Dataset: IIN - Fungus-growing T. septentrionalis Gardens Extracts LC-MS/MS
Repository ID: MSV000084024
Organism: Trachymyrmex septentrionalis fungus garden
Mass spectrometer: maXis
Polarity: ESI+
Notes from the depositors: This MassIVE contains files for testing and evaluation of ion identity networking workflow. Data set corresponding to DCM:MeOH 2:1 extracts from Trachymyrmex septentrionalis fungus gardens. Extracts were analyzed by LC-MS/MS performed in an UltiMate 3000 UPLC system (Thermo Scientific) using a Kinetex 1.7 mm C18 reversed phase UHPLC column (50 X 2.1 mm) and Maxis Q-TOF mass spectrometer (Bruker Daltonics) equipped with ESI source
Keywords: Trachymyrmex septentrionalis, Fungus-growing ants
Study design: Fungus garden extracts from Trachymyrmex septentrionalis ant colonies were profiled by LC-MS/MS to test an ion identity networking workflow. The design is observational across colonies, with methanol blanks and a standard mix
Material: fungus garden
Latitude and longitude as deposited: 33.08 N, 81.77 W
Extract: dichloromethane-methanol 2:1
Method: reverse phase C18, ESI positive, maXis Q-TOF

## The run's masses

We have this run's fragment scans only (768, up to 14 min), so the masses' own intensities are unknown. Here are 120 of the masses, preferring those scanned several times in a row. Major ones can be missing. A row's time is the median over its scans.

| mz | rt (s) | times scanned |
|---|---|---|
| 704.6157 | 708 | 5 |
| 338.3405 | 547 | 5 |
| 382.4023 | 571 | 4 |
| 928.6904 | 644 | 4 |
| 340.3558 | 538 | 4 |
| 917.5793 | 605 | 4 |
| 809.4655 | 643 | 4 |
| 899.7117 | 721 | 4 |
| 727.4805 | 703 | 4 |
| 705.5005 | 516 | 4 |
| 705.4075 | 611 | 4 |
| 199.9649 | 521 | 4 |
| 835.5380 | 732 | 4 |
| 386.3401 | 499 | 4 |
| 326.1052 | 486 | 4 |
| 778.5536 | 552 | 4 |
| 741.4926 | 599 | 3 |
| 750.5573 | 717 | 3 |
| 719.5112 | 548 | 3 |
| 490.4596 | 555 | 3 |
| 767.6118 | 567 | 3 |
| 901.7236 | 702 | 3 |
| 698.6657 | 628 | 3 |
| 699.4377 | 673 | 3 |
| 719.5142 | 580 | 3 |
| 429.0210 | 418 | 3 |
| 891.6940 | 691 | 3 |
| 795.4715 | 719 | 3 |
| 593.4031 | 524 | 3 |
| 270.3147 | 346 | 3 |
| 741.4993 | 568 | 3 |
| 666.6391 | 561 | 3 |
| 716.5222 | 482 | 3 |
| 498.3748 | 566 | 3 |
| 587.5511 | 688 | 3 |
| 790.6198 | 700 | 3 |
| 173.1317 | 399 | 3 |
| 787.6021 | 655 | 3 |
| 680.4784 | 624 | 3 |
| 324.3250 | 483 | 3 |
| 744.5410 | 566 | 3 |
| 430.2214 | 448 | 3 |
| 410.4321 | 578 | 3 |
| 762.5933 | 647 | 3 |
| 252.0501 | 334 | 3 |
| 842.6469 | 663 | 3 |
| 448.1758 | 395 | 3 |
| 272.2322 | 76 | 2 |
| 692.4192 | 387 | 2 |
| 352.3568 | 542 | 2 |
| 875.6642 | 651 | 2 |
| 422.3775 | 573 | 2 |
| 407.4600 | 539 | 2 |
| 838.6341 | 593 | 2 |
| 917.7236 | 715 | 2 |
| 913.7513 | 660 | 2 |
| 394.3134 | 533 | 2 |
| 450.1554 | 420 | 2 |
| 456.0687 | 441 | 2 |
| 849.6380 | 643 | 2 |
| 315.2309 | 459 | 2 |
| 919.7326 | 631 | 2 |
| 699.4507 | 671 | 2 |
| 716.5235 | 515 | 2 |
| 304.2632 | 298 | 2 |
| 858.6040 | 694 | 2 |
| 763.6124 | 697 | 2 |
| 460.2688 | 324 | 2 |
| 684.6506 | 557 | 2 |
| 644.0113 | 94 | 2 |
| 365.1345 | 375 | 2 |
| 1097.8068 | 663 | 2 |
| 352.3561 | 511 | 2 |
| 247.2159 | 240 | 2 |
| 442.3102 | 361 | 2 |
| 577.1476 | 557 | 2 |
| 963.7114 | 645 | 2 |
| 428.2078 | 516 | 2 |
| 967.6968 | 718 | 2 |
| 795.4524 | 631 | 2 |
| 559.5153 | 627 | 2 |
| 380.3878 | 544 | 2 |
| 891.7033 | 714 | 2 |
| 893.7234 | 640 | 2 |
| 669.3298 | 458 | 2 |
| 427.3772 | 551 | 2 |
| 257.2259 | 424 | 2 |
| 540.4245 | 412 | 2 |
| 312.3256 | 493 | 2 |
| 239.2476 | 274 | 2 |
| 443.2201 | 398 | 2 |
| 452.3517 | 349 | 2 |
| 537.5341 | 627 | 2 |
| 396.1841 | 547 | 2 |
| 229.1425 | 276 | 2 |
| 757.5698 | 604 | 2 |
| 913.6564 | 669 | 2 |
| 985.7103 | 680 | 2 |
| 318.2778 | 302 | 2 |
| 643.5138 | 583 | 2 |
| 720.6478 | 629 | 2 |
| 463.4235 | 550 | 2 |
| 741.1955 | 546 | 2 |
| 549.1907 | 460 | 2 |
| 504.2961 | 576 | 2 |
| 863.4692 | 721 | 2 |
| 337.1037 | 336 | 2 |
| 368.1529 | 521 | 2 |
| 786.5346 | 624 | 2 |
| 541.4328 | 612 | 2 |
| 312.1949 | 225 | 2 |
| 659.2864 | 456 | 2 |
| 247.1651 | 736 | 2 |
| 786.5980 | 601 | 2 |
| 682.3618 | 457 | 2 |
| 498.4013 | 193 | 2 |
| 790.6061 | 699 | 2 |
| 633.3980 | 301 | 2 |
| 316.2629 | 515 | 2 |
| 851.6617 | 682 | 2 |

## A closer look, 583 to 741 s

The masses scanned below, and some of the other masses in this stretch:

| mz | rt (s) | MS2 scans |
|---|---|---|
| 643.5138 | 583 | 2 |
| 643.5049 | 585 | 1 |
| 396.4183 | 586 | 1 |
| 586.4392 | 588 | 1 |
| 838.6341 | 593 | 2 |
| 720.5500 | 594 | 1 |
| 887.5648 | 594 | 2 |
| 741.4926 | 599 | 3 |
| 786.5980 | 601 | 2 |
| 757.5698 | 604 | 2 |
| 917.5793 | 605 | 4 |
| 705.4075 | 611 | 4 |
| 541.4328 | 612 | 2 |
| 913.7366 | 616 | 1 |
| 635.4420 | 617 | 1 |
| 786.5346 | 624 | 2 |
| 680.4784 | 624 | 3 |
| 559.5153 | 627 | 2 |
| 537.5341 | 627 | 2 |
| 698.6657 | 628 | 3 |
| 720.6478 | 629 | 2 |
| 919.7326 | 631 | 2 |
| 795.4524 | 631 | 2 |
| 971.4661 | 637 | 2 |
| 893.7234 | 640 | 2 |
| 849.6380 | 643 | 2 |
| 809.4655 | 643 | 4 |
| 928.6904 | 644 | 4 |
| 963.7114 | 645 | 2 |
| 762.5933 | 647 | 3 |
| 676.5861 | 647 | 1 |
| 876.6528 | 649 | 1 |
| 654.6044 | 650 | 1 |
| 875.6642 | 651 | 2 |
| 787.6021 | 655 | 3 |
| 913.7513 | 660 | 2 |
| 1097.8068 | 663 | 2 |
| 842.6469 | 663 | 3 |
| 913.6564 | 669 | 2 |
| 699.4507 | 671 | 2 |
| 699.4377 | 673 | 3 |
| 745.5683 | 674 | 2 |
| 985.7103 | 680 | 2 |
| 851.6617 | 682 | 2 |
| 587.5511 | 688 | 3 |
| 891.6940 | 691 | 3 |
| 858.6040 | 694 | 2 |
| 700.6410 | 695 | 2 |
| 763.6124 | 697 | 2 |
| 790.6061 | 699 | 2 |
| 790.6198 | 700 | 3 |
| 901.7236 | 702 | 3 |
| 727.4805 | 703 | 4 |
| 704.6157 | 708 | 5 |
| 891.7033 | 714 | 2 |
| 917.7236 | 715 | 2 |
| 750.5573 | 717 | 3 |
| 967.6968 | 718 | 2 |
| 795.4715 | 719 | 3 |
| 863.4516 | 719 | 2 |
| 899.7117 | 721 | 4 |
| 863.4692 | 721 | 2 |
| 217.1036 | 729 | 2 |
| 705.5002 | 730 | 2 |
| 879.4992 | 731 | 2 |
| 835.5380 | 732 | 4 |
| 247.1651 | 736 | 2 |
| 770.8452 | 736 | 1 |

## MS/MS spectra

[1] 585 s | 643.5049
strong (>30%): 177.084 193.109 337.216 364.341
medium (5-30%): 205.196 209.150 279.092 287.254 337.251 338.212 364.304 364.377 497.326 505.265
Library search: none. Formula: undetermined.

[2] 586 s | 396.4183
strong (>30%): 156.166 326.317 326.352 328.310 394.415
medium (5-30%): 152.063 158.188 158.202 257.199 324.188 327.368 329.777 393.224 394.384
The ion is C26H54NO+. This scan alone may not settle the call.

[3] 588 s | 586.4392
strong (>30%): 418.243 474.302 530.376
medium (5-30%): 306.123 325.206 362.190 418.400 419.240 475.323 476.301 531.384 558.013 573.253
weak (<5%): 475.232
Best ion formula, uncertain: C36H61NO3P+. This scan alone may not settle the call. Some main peaks are unassigned, so the spectrum may be mixed.

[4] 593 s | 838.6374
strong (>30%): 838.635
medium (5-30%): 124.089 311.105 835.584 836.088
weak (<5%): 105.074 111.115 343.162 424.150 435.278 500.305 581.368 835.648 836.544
Best ion formula, uncertain: C46H89NNaO10+. Another ion of the same compound would help confirm this.

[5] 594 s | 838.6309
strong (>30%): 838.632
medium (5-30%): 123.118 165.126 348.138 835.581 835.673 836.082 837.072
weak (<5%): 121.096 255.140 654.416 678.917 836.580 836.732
Best ion formula, uncertain: C46H89NNaO10+. Another ion of the same compound would help confirm this.

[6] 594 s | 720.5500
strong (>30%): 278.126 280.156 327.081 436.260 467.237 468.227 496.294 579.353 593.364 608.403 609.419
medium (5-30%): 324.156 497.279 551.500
Best ion formula, uncertain: C39H79NO8P+.

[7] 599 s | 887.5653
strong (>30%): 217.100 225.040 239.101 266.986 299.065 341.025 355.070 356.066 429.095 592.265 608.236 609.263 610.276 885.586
Best ion formula, uncertain: C55H75N4O6+.
Peak formulas, by exact mass:
  217.100: C17H13+
  239.101: C11H15N2O4+
  299.065: C15H11N2O5+
  592.265: C37H38NO6+
Structure candidates for C55H74N4O6 [M+H]+, most likely first:
  Bacteriochlorophyll B, CC=C1c2cc3[nH]c4c(c3C)C(=O)C(C(=O)OC)c4c3nc(cc4[nH]c(cc(n2)C1C)c(C(C)=O)c4C)C(C)C3CCC(=O)OCC=C(C)CCCC(C)CCCC(C)CCCC(C)C (0.19)
  C=Cc1c(C)c2cc3nc(c4c5[nH]c(cc6nc(cc1[nH]2)C(C)=C6CC)c(C)c5C(=O)C4C(=O)OC)C(CCC(=O)OCC=C(C)CCCC(C)CCC(O)C(C)CCCC(C)C)C3C (0.05)
  not listed (0.76)

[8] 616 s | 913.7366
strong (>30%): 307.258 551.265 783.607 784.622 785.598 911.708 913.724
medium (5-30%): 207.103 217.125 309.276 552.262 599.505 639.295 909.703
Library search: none. Formula: undetermined.

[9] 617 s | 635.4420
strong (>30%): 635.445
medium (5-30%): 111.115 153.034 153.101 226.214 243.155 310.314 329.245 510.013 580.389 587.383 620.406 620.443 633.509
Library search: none. Formula: undetermined.

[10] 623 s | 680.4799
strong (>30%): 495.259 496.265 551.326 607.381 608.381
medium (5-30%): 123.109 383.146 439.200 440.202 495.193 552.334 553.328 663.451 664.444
Best ion formula, uncertain: C42H67NO4P+. Likely class: Organic phosphoric acids and derivatives.
Peak formulas, by exact mass:
  439.200: C26H32O4P+
  496.265: C29H39NO4P+
  551.326: C34H48O4P+
  608.381: C37H55NO4P+ loss of C5H12
  663.451: C42H64O4P+ loss of NH3
  664.444: C41H63NO4P+ loss of CH4

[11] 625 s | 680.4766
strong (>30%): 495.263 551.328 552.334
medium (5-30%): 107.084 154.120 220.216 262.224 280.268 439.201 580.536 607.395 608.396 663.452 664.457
[M+NH4]+ of C42H63O4P, probably Tris(2,4-di-tert-butylphenyl)phosphate, CC(C)(C)c1ccc(OP(=O)(Oc2ccc(C(C)(C)C)cc2C(C)(C)C)Oc2ccc(C(C)(C)C)cc2C(C)(C)C)c(C(C)(C)C)c1. Likely class: Organic phosphoric acids and derivatives.
Peak formulas, by exact mass:
  107.084: C8H11+
  439.201: C26H32O4P+
  495.263: C30H40O4P+
  551.328: C34H48O4P+
  607.395: C38H56O4P+ loss of C4H11N
  663.452: C42H64O4P+ loss of NH3
Structure candidates for C42H63O4P [M+NH4]+, most likely first:
  Tris(2,4-di-tert-butylphenyl)phosphate, CC(C)(C)c1ccc(OP(=O)(Oc2ccc(C(C)(C)C)cc2C(C)(C)C)Oc2ccc(C(C)(C)C)cc2C(C)(C)C)c(C(C)(C)C)c1 (0.80)
  not listed (0.20)

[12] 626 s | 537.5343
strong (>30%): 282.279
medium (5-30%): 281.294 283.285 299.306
[M+H]+ of C34H68N2O2; a weak lead is N-[2-(hexadecanoylamino)ethyl]hexadecanamide, CCCCCCCCCCCCCCCC(=O)NCCNC(=O)CCCCCCCCCCCCCCC or something close to it. Likely class: Fatty Acyls.
Peak formulas, by exact mass:
  281.294: C18H37N2+
  282.279: C18H36NO+
  299.306: C18H39N2O+

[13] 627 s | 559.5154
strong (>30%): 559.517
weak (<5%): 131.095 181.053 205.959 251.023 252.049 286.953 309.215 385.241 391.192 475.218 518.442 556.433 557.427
Elutes with scan 12, and the two masses fit one molecule, C34H68N2O2, as [M+H]+ there and [M+Na]+ here. That would make the ion C34H68N2NaO2+.

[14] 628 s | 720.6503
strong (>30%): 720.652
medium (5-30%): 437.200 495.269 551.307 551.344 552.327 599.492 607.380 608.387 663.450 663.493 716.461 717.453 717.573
Best ion formula, uncertain: C43H87NNaO5+. Another ion of the same compound would help confirm this.

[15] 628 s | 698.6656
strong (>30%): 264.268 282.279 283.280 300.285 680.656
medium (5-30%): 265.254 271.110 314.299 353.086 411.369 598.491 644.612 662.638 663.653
Likely formula C43H87NO5 ([M+H]+, ion C43H88NO5+).
Peak formulas, by exact mass:
  264.268: C18H34N+
  265.254: C18H33O+
  282.279: C18H36NO+
  680.656: C43H86NO4+ loss of H2O

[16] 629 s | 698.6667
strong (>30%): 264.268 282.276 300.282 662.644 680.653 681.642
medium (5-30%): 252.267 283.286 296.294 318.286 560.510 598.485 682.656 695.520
The ion is C43H88NO5+.

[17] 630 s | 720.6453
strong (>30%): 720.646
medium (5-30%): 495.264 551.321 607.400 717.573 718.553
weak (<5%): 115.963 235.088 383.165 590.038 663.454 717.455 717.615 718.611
Elutes with scan 15, and together they fit one molecule, C43H87NO5, as [M+H]+ there and [M+Na]+ here. That would make the ion C43H87NNaO5+.

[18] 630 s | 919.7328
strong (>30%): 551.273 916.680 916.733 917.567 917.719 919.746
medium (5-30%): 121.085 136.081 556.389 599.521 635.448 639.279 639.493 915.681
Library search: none. Formula: undetermined. Low-mass fragments fit 121.085 C5H13O3+.

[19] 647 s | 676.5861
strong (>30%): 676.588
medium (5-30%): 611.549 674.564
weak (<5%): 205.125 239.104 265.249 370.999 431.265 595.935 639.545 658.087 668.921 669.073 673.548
Best ion formula, uncertain: C40H79NNaO5+. Another ion of the same compound would help confirm this.

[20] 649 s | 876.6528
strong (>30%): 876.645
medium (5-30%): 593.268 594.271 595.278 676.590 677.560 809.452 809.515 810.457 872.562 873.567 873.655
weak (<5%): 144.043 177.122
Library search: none. Formula: undetermined.

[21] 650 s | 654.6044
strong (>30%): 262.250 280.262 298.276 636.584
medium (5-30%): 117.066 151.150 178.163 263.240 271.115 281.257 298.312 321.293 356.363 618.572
A weak lead: Cer 40:1;O4, C40H79NO5, [M+H]+.
Peak formulas, by exact mass:
  262.250: C18H32N+
  280.262: C18H34NO+
  298.276: C18H36NO2+
  298.312: C19H40NO+

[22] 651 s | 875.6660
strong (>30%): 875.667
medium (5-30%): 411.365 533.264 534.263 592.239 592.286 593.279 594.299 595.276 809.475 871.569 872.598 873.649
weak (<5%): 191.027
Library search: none. Formula: undetermined.

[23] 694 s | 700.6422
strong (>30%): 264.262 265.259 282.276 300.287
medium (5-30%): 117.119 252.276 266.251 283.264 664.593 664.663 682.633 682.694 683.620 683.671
Best ion formula, uncertain: C42H86NO6+. Some main peaks are unassigned, so the spectrum may be mixed.

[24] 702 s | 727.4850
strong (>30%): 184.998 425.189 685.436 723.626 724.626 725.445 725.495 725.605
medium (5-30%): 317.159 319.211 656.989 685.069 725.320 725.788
Best ion formula, uncertain: C38H73NaO9P+. Another ion of the same compound would help confirm this.

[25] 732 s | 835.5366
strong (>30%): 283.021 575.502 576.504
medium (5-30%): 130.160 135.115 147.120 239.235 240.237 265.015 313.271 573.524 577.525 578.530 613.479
Likely formula C43H79O13P ([M+H]+, ion C43H80O13P+).
Peak formulas, by exact mass:
  239.235: C16H31O+
  313.271: C19H37O3+
  573.524: C38H69O3+
  575.502: C37H67O4+
  613.479: C32H70O8P+

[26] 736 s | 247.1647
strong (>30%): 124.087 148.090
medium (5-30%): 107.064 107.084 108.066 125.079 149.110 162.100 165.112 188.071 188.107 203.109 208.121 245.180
Best ion formula, uncertain: C12H19N6+. This scan alone may not settle the call. Some main peaks are unassigned, so the spectrum may be mixed.

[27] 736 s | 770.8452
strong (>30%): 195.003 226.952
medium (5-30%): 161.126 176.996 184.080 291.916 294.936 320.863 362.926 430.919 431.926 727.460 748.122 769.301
Reads as salt cluster ion. This scan alone may not settle the call.

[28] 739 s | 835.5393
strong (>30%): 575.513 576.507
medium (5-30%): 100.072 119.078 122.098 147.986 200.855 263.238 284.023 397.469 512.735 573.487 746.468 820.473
A weak lead: PI 34:2, C43H79O13P, [M+H]+. This scan alone may not settle the call.
Peak formulas, by exact mass:
  263.238: C18H31O+
  573.487: C37H65O4+
  575.513: C34H72O4P+

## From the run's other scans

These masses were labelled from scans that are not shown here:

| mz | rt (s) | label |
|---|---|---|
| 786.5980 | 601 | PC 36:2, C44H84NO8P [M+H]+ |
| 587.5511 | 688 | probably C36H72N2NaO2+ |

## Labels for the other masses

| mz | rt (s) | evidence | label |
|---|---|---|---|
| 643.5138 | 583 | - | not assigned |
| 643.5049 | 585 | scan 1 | not assigned |
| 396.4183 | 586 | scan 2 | probably C26H54NO+ |
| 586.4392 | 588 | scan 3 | tentatively C36H61NO3P+ (the spectrum may be mixed) |
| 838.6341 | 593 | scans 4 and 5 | tentatively C46H89NNaO10+ |
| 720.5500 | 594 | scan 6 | tentatively C39H79NO8P+ |
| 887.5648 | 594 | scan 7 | tentatively C55H75N4O6+ |
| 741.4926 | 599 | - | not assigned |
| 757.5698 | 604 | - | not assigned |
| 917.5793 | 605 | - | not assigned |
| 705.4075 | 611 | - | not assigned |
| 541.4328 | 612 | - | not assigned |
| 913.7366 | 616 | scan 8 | not assigned |
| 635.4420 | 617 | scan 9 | not assigned |
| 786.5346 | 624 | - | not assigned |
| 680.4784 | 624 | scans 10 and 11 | likely Tris(2,4-di-tert-butylphenyl)phosphate, C42H63O4P [M+NH4]+, usually a lab contaminant |
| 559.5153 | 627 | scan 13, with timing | probably [M+Na]+ of the molecule that gives 537.5341 (tentatively N-[2-(hexadecanoylamino)ethyl]hexadecanamide or an isomer), usually a lab contaminant |
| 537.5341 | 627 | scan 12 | tentatively N-[2-(hexadecanoylamino)ethyl]hexadecanamide or an isomer, C34H68N2O2 [M+H]+, usually a lab contaminant |
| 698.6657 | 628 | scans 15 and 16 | probably C43H87NO5 [M+H]+ |
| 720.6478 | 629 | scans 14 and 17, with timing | probably [M+Na]+ of the molecule that gives 698.6657 (C43H87NO5) |
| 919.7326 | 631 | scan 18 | not assigned |
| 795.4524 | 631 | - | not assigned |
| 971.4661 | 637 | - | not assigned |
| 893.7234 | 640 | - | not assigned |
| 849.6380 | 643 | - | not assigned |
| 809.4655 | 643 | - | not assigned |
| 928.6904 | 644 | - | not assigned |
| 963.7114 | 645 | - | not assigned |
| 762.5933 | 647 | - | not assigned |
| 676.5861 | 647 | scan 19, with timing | probably [M+Na]+ of the molecule that gives 654.6044 (tentatively Cer 40:1;O4) |
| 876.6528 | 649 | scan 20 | not assigned |
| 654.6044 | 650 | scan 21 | tentatively Cer 40:1;O4, C40H79NO5 [M+H]+ |
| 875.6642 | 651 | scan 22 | not assigned |
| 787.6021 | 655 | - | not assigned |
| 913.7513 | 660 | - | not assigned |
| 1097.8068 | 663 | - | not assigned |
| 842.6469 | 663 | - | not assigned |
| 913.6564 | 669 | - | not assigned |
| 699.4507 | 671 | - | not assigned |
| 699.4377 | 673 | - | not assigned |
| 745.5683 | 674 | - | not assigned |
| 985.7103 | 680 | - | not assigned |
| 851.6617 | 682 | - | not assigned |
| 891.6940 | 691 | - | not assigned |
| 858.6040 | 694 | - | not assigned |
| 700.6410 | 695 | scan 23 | tentatively C42H86NO6+ (the spectrum may be mixed) |
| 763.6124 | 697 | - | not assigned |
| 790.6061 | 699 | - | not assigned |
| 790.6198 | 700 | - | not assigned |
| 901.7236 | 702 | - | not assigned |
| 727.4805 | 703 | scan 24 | tentatively C38H73NaO9P+ |
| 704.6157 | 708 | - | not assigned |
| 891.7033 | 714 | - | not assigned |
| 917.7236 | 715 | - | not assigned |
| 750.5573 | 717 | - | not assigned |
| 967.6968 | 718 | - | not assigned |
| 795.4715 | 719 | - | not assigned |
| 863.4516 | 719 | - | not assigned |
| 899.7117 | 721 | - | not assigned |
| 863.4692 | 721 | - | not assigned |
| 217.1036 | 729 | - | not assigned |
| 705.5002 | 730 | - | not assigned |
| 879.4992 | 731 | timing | probably [M+2Na-H]+ of the molecule that gives 835.5380 (tentatively PI 34:2) |
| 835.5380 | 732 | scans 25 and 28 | tentatively PI 34:2, C43H79O13P [M+H]+ |
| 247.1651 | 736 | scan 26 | tentatively C12H19N6+ (the spectrum may be mixed) |
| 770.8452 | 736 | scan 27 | probably a salt cluster ion |

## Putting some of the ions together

- At 627 s, 2 masses probably come from one molecule, tentatively N-[2-(hexadecanoylamino)ethyl]hexadecanamide or an isomer (C34H68N2O2), usually a lab contaminant: 537.5341 [M+H]+ and 559.5153 [M+Na]+.
- At 628 s, 2 masses probably come from one molecule, C43H87NO5: 698.6657 [M+H]+ and 720.6478 [M+Na]+.
- At 650 s, 2 masses probably come from one molecule, tentatively Cer 40:1;O4 (C40H79NO5): 654.6044 [M+H]+ and 676.5861 [M+Na]+.
- At 732 s, 2 masses probably come from one molecule, tentatively PI 34:2 (C43H79O13P): 835.5380 [M+H]+ and 879.4992 [M+2Na-H]+.